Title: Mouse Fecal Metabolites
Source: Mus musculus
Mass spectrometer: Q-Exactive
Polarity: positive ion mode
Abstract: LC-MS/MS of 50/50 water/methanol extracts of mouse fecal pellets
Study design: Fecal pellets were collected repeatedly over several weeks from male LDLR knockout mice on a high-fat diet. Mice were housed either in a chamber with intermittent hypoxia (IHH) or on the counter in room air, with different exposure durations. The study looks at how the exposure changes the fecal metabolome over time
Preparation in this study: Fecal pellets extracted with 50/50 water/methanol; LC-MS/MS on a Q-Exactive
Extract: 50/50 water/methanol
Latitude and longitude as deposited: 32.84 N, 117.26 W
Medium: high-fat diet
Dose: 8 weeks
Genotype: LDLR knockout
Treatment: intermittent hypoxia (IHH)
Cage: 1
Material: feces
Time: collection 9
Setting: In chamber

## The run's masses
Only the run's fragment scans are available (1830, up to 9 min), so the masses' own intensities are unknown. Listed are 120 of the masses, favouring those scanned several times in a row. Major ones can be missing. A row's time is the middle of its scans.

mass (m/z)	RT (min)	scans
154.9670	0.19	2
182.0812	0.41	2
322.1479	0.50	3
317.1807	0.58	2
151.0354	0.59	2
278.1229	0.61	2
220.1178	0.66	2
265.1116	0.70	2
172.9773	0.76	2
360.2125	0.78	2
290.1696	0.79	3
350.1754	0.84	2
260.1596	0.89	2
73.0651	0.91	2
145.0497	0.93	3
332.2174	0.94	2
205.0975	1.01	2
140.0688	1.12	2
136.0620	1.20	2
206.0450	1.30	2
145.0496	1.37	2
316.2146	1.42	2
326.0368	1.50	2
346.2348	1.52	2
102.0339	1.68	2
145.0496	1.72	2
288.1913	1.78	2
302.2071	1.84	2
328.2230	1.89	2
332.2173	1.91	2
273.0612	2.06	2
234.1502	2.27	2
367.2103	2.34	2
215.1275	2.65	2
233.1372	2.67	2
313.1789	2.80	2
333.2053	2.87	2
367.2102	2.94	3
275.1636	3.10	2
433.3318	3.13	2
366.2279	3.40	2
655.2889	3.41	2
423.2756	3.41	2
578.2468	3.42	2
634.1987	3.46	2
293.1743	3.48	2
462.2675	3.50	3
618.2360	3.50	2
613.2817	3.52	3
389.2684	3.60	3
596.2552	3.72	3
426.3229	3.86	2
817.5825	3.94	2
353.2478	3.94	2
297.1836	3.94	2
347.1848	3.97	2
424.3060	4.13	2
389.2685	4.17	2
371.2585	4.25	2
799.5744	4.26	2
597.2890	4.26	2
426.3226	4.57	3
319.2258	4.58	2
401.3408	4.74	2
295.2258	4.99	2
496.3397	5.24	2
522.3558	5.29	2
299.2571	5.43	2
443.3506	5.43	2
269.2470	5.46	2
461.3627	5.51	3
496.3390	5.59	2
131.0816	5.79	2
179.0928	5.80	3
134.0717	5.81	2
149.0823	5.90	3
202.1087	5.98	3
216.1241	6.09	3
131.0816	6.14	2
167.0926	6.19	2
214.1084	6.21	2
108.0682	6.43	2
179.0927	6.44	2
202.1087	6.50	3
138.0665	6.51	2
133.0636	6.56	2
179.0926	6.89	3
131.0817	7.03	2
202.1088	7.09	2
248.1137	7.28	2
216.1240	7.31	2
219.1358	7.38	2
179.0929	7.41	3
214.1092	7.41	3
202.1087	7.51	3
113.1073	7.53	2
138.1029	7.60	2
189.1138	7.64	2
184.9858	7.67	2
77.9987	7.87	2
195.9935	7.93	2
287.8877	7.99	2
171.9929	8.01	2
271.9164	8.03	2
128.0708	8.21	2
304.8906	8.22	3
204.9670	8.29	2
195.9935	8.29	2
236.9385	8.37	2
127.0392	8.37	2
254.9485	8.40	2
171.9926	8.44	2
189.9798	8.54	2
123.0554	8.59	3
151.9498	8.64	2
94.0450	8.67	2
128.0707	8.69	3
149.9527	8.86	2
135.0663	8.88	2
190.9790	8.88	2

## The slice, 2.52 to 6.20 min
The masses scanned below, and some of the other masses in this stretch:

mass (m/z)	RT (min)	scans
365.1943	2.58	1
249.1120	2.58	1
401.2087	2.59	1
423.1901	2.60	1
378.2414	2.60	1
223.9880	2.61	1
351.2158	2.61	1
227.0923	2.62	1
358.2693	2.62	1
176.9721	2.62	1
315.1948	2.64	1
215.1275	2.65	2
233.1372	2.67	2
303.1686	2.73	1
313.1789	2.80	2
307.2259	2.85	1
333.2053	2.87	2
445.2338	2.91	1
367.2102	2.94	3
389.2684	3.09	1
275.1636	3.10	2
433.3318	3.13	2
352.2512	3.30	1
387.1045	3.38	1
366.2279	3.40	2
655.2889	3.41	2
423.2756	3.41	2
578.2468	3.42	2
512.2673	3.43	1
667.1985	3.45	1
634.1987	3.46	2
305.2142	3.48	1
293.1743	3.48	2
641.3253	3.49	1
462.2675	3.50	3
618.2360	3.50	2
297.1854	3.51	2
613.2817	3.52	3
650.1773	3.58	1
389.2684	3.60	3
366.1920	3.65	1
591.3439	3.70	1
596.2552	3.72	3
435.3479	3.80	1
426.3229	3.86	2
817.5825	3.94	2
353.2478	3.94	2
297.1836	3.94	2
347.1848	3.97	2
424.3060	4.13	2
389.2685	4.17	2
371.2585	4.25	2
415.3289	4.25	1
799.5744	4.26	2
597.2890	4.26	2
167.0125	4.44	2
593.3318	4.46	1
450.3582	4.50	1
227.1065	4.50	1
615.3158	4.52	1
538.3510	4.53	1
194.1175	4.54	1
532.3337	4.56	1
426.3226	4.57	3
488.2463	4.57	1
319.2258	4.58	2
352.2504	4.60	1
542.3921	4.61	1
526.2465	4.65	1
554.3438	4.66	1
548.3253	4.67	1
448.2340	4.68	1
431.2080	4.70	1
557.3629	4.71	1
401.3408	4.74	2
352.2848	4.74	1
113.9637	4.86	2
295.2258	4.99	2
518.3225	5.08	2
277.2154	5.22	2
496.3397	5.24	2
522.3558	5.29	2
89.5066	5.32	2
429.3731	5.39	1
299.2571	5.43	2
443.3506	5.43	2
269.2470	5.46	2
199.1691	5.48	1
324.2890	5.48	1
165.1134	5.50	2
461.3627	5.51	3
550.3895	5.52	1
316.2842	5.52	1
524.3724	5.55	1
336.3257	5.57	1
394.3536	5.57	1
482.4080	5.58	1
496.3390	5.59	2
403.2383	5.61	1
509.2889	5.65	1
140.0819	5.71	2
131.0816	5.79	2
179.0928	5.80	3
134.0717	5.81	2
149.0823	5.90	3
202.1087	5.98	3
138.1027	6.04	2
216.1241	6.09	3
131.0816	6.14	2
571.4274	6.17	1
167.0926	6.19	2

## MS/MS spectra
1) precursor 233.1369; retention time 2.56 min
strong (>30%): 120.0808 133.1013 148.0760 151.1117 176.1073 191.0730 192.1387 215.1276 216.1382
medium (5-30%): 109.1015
Losses from the precursor: H2O to 215.1276. By mass alone: 133.1013 C10H13+, 120.0808 C8H10N+, 109.1015 C8H13+.

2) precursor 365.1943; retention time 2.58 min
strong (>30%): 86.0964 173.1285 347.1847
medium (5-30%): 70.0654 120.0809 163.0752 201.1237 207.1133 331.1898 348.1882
Losses from the precursor: H2O to 347.1847. By mass alone: 120.0809 C8H10N+, 86.0964 C5H12N+, 70.0654 C4H8N+.

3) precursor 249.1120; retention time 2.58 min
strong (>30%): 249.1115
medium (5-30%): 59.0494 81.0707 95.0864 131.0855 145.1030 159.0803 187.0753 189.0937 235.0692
By mass alone: 131.0855 C10H11+, 95.0864 C7H11+, 81.0707 C6H9+, 59.0494 C3H7O+.

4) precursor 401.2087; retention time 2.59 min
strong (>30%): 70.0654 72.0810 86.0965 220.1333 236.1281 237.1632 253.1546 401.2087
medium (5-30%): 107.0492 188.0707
Likely formula C22H28N2O5 ([M+H]+, ion C22H29N2O5+). Estimated probability 0.89.
Ranked candidates for C22H28N2O5 [M+H]+:
  O=C(CCc1ccc(O)cc1)NCCCCNC(=O)CCc1ccc(O)c(O)c1 (in silico) 0.22
  none of these 0.78

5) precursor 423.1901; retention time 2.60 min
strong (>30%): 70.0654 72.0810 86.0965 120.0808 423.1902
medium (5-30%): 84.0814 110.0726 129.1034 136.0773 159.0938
Comes out with scan 4, and together they fit one molecule, C22H28N2O5, as [M+H]+ there and [M+Na]+ here. So this ion is probably C22H28N2NaO5+.

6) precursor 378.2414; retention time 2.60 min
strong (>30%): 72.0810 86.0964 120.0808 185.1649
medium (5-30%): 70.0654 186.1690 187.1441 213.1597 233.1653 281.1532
Likely formula C20H31N3O4 ([M+H]+, ion C20H32N3O4+). Estimated probability 0.97. Class: Polypeptides.
Ranked candidates for C20H31N3O4 [M+H]+:
  Val-Leu-Phe, CC(C)CC(NC(=O)C(N)C(C)C)C(=O)NC(Cc1ccccc1)C(=O)O 0.19
  Val-Ile-Phe, CCC(C)C(NC(=O)C(N)C(C)C)C(=O)NC(Cc1ccccc1)C(=O)O 0.08
  none of these 0.73

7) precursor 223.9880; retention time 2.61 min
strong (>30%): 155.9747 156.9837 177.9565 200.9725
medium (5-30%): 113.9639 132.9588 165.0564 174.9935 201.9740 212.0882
Reads as inorganic or metal-containing ion. Estimated probability 0.80.

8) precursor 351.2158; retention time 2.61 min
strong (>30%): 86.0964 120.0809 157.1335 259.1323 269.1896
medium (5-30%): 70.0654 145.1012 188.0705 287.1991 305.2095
Losses from the precursor: CH2O2 to 305.2095, CH2O2 + H2O to 287.1991. By mass alone: 145.1012 C11H13+, 120.0809 C8H10N+, 86.0964 C5H12N+, 70.0654 C4H8N+.

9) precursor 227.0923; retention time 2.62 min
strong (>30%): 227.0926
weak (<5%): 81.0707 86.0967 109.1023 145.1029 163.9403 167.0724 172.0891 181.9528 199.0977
Losses from the precursor: CO to 199.0977, C2H4O2 to 167.0724. By mass alone: 81.0707 C6H9+.

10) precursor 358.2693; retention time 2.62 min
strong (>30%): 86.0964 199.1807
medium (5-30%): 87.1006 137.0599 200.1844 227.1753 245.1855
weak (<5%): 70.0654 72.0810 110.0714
Likely formula C18H35N3O4 ([M+H]+, ion C18H36N3O4+). Estimated probability 0.97.
Ranked candidates for C18H35N3O4 [M+H]+:
  Leu-leu-leu, CC(C)CC(N)C(=O)NC(CC(C)C)C(=O)NC(CC(C)C)C(=O)O 0.15
  Ile-Ile-Ile, CCC(C)C(N)C(=O)NC(C(=O)NC(C(=O)O)C(C)CC)C(C)CC 0.04
  none of these 0.81

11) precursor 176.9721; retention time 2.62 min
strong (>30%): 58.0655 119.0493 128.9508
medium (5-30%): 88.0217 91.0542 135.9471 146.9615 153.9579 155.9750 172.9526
Reads as inorganic or metal-containing ion. Estimated probability 0.80.

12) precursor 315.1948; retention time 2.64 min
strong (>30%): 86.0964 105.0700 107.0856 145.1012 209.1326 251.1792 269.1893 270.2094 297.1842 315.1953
Losses from the precursor: H2O to 297.1842, CH2O2 to 269.1893, CH2O2 + H2O to 251.1792. By mass alone: 145.1012 C11H13+, 107.0856 C8H11+, 105.0700 C8H9+, 86.0964 C5H12N+.

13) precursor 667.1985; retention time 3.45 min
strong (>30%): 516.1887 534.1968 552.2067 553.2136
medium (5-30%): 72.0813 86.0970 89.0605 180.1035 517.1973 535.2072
By mass alone: 89.0605 C4H9O2+, 86.0970 C5H12N+, 72.0813 C4H10N+. Ranked ion formulas (unconfirmed): C29H35N2O16+ 0.17.

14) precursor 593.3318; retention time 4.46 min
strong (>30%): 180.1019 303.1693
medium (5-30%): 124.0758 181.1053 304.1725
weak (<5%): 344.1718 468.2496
Tentatively Urobilinogen, CCC1=C(C)C(Cc2[nH]c(Cc3[nH]c(CC4NC(=O)C(C)=C4CC)c(C)c3CCC(=O)O)c(CCC(=O)O)c2C)NC1=O (C33H44N4O6, [M+H]+). Estimated probability 0.65. Class: Tetrapyrroles and derivatives.
Ranked candidates for C33H44N4O6 [M+H]+:
  Urobilinogen, CCC1=C(C)C(Cc2[nH]c(Cc3[nH]c(CC4NC(=O)C(C)=C4CC)c(C)c3CCC(=O)O)c(CCC(=O)O)c2C)NC1=O 0.65
  CCC1=C(C)C(Cc2[nH]c(Cc3[nH]c(CC4NC(=O)C(CC)=C4C)c(C)c3CCC(=O)O)c(CCC(=O)O)c2C)NC1=O 0.06
  none of these 0.29

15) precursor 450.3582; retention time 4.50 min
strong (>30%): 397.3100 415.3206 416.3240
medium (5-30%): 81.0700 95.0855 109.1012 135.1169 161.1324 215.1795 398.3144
Losses from the precursor: H2O + NH3 to 415.3206. Likely formula C27H44O4 ([M+NH4]+, ion C27H48NO4+). Estimated probability 0.79. Class: Steroids and steroid derivatives.

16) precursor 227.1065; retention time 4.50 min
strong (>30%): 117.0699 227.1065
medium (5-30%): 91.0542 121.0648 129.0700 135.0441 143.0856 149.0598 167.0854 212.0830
Losses from the precursor: C2H4O2 to 167.0854, C6H6 to 149.0598. Tentatively Pinosylvin methyl ether, COc1cc(O)cc(C=Cc2ccccc2)c1 (C15H14O2, [M+H]+). Estimated probability 0.65.
Ranked candidates for C15H14O2 [M+H]+:
  Pinosylvin methyl ether, COc1cc(O)cc(C=Cc2ccccc2)c1 0.65
  C=C1C(OC)=CC(=O)C1C=Cc1ccccc1 0.04
  5-methoxy-2-[(E)-2-phenylethenyl]phenol, COc1ccc(C=Cc2ccccc2)c(O)c1 0.03
  none of these 0.28

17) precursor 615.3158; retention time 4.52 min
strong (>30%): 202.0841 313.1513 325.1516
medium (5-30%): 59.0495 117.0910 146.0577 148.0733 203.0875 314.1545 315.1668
Appears at about the same time as scan 14, and together they fit one molecule, C33H44N4O6, as [M+H]+ there and [M+Na]+ here. Tentatively Urobilinogen, CCC1=C(C)C(Cc2[nH]c(Cc3[nH]c(CC4NC(=O)C(C)=C4CC)c(C)c3CCC(=O)O)c(CCC(=O)O)c2C)NC1=O (C33H44N4O6, [M+Na]+). Estimated probability 0.55. Class: Tetrapyrroles and derivatives.
Ranked candidates for C33H44N4O6 [M+Na]+:
  Urobilinogen, CCC1=C(C)C(Cc2[nH]c(Cc3[nH]c(CC4NC(=O)C(C)=C4CC)c(C)c3CCC(=O)O)c(CCC(=O)O)c2C)NC1=O 0.55
  CCC1=C(C)C(Cc2[nH]c(Cc3[nH]c(CC4NC(=O)C(CC)=C4C)c(C)c3CCC(=O)O)c(CCC(=O)O)c2C)NC1=O 0.16
  none of these 0.29

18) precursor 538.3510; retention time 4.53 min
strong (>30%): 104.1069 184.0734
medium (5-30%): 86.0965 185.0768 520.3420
Probably LPC 18:1;O, C26H52NO8P, as [M+H]+. Estimated probability 0.89.

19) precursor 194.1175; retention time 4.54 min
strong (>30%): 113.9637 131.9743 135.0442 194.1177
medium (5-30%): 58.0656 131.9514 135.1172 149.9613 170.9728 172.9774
Losses from the precursor: C3H9N to 135.0442. Tentative composition C11H16NO2+. Some main peaks are unassigned, so the spectrum may be mixed.

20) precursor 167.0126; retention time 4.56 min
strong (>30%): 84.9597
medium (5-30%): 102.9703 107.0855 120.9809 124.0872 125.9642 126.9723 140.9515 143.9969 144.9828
Reads as inorganic or metal-containing ion. Estimated probability 0.80.

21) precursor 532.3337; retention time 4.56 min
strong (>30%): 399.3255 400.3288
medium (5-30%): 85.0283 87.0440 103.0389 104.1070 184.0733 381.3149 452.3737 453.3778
By mass alone: 104.1070 C5H14NO+, 103.0389 C4H7O3+, 87.0440 C4H7O2+, 85.0283 C4H5O2+.

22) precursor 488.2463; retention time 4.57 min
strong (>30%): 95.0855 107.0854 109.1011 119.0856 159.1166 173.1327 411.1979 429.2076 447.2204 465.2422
By mass alone: 159.1166 C12H15+, 119.0856 C9H11+, 109.1011 C8H13+, 107.0854 C8H11+, 95.0855 C7H11+.

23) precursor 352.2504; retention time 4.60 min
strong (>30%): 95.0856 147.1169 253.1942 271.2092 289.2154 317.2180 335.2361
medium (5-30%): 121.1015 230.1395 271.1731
Composition C20H34NO4+; not identified further. This scan alone may not settle the call.

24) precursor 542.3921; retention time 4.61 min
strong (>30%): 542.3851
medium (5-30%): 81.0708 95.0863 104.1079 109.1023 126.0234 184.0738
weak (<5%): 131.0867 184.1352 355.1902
By mass alone: 104.1079 C5H14NO+, 95.0863 C7H11+, 81.0708 C6H9+.

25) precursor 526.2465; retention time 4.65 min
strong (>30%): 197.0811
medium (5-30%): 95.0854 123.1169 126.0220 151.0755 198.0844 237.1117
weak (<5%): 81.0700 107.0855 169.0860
By mass alone: 123.1169 C9H15+, 95.0854 C7H11+.

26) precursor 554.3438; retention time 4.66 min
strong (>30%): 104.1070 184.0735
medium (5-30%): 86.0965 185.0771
Tentatively the lipid PC 18:0;O (C26H52NO9P, [M+H]+). Estimated probability 0.91.

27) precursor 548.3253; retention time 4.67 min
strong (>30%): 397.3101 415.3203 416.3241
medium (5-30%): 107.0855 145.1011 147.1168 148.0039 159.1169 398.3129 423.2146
Composition C27H50NO8S+; not identified further.

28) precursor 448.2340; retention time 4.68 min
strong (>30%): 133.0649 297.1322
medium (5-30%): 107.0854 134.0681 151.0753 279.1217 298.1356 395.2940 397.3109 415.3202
Likely formula C24H30O7 ([M+NH4]+, ion C24H34NO7+). Estimated probability 0.86.

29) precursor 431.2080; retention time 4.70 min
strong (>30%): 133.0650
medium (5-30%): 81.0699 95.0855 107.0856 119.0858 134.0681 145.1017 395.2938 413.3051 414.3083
Comes out with scan 28, and the two masses fit one molecule, C24H30O7, as [M+NH4]+ there and [M+H]+ here. So this ion is probably C24H31O7+.

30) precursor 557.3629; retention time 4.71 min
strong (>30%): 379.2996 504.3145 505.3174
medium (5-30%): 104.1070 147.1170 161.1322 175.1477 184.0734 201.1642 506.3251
Likely formula C29H49NO6S ([M+NH4]+, ion C29H53N2O6S+). Estimated probability 0.80. Class: Steroids and steroid derivatives.

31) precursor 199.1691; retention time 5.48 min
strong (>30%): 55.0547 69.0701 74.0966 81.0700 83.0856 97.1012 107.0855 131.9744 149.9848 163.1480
Likely formula C12H22O2 ([M+H]+, ion C12H23O2+). Estimated probability 0.97.
Ranked candidates for C12H22O2 [M+H]+:
  5-Dodecanolide, CCCCCCCC1CCCC(=O)O1 0.08
  5-heptyl-3-methyloxolan-2-one, CCCCCCCC1CC(C)C(=O)O1 0.05
  none of these 0.87

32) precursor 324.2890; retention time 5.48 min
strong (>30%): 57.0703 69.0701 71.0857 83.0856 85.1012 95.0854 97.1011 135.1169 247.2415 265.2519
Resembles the [M+H]+ spectrum of FA 18:1 amide (m/z 282.2791); the precursor differs by +C2H2O. (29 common, 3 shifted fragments) Likely C20H37NO2, observed as [M+H]+. Likely change: an acetyl group added. The formula is firmer than the structure.

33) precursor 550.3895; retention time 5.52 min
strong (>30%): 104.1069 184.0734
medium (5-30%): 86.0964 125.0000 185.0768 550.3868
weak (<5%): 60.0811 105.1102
LPC 20:1, C28H56NO7P, [M+H]+; lysophosphatidylcholine by its class-specific fragments.

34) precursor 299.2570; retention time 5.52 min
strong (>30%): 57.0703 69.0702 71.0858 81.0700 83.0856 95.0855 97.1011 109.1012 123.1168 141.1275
Composition C18H35O3+; not identified further. Estimated probability 1.00.

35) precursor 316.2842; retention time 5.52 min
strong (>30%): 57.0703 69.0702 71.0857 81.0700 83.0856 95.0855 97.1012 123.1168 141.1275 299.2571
Likely formula C18H34O3 ([M+NH4]+, ion C18H38NO3+). Estimated probability 0.97.
Ranked candidates for C18H34O3 [M+NH4]+:
  10-Oxooctadecanoic acid, CCCCCCCCC(=O)CCCCCCCCC(=O)O 0.08
  13-oxo-octadecanoic acid, CCCCCC(=O)CCCCCCCCCCCC(=O)O 0.05
  9-Oxooctadecanoic acid, CCCCCCCCCC(=O)CCCCCCCC(=O)O 0.05
  12-Oxooctadecanoic acid, CCCCCCC(=O)CCCCCCCCCCC(=O)O 0.05
  8-oxo-octadecanoic acid, CCCCCCCCCCC(=O)CCCCCCC(=O)O 0.04
  none of these 0.73

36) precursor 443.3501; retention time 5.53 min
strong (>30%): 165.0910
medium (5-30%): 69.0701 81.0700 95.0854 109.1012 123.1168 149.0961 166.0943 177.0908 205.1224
Composition C29H47O3+; not identified further. Estimated probability 1.00. Class: Prenol lipids.
Ranked candidates:
  13'-carboxy-alpha-tocopherol, Cc1c(C)c2c(c(C)c1O)CCC(C)(CCCC(C)CCCC(C)CCCC(C)C(=O)O)O2 as [M+H-H2O]+ 0.14
  CC(C)=CCCC(C)=CCCC(C)=CCCC(C)(O)CCc1c(C)c(O)c(C)c(C)c1O as [M+H]+ 0.13
  none of these 0.73

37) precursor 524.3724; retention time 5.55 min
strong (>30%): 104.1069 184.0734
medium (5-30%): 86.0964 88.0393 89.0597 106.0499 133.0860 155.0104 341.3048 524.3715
Level 3: LPC 18:0 | C26H54NO7P | [M+H]+. Branching and the place of the chain on the backbone are not determined.

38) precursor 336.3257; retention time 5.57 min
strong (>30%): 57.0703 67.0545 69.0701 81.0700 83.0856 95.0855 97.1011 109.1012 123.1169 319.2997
Likely formula C22H41NO ([M+H]+, ion C22H42NO+). Estimated probability 0.91.

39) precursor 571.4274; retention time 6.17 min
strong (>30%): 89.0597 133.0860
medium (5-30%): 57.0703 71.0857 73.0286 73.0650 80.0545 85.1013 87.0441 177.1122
By mass alone: 89.0597 C4H9O2+, 87.0441 C4H7O2+, 85.1013 C6H13+, 71.0857 C5H11+, 57.0703 C4H9+.

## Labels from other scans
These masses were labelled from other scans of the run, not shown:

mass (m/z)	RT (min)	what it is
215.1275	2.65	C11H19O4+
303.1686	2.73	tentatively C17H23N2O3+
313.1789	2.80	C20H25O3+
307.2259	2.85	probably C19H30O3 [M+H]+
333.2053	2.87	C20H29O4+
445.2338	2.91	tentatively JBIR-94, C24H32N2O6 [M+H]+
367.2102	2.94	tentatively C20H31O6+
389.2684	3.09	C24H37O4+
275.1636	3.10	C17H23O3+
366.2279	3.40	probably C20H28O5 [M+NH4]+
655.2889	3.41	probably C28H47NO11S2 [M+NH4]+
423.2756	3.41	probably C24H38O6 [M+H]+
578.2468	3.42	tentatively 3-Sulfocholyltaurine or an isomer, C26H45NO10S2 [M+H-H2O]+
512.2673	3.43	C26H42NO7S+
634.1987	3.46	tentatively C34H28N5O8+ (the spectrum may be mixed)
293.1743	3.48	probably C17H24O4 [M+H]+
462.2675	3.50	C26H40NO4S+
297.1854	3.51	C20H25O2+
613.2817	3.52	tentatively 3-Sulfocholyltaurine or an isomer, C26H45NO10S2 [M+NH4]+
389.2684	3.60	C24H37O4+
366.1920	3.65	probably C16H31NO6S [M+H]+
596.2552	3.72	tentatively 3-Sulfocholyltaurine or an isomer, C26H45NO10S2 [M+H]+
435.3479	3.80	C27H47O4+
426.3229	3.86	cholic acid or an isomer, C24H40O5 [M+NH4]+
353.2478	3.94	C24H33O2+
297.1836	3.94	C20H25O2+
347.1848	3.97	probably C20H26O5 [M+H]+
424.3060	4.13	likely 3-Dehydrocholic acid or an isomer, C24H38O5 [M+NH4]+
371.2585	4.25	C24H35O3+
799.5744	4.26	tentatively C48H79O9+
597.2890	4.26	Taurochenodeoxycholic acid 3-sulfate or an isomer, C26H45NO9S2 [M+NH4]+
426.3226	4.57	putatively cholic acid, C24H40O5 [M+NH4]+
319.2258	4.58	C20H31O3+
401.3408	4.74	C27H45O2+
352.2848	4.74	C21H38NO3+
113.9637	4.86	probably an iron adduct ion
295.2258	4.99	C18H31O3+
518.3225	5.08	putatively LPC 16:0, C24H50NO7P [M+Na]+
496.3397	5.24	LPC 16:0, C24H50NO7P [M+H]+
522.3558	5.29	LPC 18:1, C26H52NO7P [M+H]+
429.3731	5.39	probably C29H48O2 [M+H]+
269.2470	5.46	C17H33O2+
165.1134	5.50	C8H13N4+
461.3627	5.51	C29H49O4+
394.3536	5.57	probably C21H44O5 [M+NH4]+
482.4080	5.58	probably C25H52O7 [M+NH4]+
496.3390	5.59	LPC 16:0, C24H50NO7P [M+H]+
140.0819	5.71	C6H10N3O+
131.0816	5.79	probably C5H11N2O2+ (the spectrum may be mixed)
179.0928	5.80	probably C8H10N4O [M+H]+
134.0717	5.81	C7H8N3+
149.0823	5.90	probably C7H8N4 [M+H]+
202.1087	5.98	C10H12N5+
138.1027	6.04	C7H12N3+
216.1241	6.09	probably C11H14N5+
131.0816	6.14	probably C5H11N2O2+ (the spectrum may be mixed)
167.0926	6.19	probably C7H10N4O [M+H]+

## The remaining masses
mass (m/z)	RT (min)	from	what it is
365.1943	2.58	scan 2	unknown
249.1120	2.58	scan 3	unknown
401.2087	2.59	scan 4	probably C22H28N2O5 [M+H]+
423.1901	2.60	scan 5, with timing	probably [M+Na]+ of the molecule that gives 401.2087 (C22H28N2O5)
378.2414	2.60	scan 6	probably C20H31N3O4 [M+H]+
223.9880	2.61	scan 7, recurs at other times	probably an inorganic or metal-containing ion (perhaps background, or a peak's tail)
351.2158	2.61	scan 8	unknown
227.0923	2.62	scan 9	unknown
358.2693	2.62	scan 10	probably C18H35N3O4 [M+H]+
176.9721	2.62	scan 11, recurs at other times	probably an inorganic or metal-containing ion (perhaps background, or a peak's tail)
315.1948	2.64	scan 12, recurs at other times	unknown (perhaps background, or a peak's tail)
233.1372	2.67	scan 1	unknown
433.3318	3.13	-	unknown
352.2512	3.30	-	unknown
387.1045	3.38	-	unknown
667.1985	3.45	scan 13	unknown
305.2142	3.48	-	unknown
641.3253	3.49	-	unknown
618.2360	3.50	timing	probably [M+Na]+ of the molecule that gives 613.2817 (tentatively 3-Sulfocholyltaurine or an isomer)
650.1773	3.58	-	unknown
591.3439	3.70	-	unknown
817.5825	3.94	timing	probably [2M+H]+ of the molecule that gives 426.3229 (cholic acid or an isomer)
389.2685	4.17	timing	probably [M+H-H2O]+ of the molecule that gives 424.3060 (likely 3-Dehydrocholic acid or an isomer)
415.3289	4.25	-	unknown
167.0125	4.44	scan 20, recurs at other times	probably an inorganic or metal-containing ion (perhaps background, or a peak's tail)
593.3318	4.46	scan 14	tentatively Urobilinogen, C33H44N4O6 [M+H]+
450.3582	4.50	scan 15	probably C27H44O4 [M+NH4]+
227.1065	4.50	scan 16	tentatively Pinosylvin methyl ether, C15H14O2 [M+H]+
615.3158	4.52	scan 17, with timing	probably [M+Na]+ of the molecule that gives 593.3318 (tentatively Urobilinogen)
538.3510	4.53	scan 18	likely LPC 18:1;O, C26H52NO8P [M+H]+
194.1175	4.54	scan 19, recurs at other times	tentatively C11H16NO2+ (the spectrum may be mixed) (perhaps background, or a peak's tail)
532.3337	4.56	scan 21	unknown
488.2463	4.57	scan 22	unknown
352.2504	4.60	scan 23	probably C20H34NO4+
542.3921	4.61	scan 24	unknown
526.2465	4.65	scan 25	unknown
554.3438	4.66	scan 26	tentatively PC 18:0;O, C26H52NO9P [M+H]+
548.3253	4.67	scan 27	probably C27H50NO8S+
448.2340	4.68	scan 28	probably C24H30O7 [M+NH4]+
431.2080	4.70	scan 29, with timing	probably [M+H]+ of the molecule that gives 448.2340 (C24H30O7)
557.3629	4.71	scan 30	probably C29H49NO6S [M+NH4]+
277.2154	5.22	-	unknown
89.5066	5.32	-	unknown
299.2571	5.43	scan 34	C18H35O3+
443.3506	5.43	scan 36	C29H47O3+
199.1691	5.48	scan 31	probably C12H22O2 [M+H]+
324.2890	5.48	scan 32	probably C20H37NO2 [M+H]+
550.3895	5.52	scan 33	LPC 20:1, C28H56NO7P [M+H]+
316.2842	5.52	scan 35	probably C18H34O3 [M+NH4]+
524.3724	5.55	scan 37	LPC 18:0, C26H54NO7P [M+H]+
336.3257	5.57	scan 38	probably C22H41NO [M+H]+
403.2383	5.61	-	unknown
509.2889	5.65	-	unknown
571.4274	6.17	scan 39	unknown

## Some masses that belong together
- At 2.59 min, 2 masses probably come from one molecule, C22H28N2O5: 401.2087 [M+H]+ and 423.1901 [M+Na]+.
- At 3.52 min, 2 masses probably come from one molecule, tentatively 3-Sulfocholyltaurine or an isomer (C26H45NO10S2): 613.2817 [M+NH4]+ and 618.2360 [M+Na]+.
- At 3.86 min, 2 masses probably come from one molecule, cholic acid or an isomer (C24H40O5): 426.3229 [M+NH4]+ and 817.5825 [2M+H]+.
- At 4.13 min, 2 masses probably come from one molecule, likely 3-Dehydrocholic acid or an isomer (C24H38O5): 424.3060 [M+NH4]+ and 389.2685 [M+H-H2O]+.
- At 4.46 min, 2 masses probably come from one molecule, tentatively Urobilinogen (C33H44N4O6): 593.3318 [M+H]+ and 615.3158 [M+Na]+.
- At 4.68 min, 2 masses probably come from one molecule, C24H30O7: 448.2340 [M+NH4]+ and 431.2080 [M+H]+.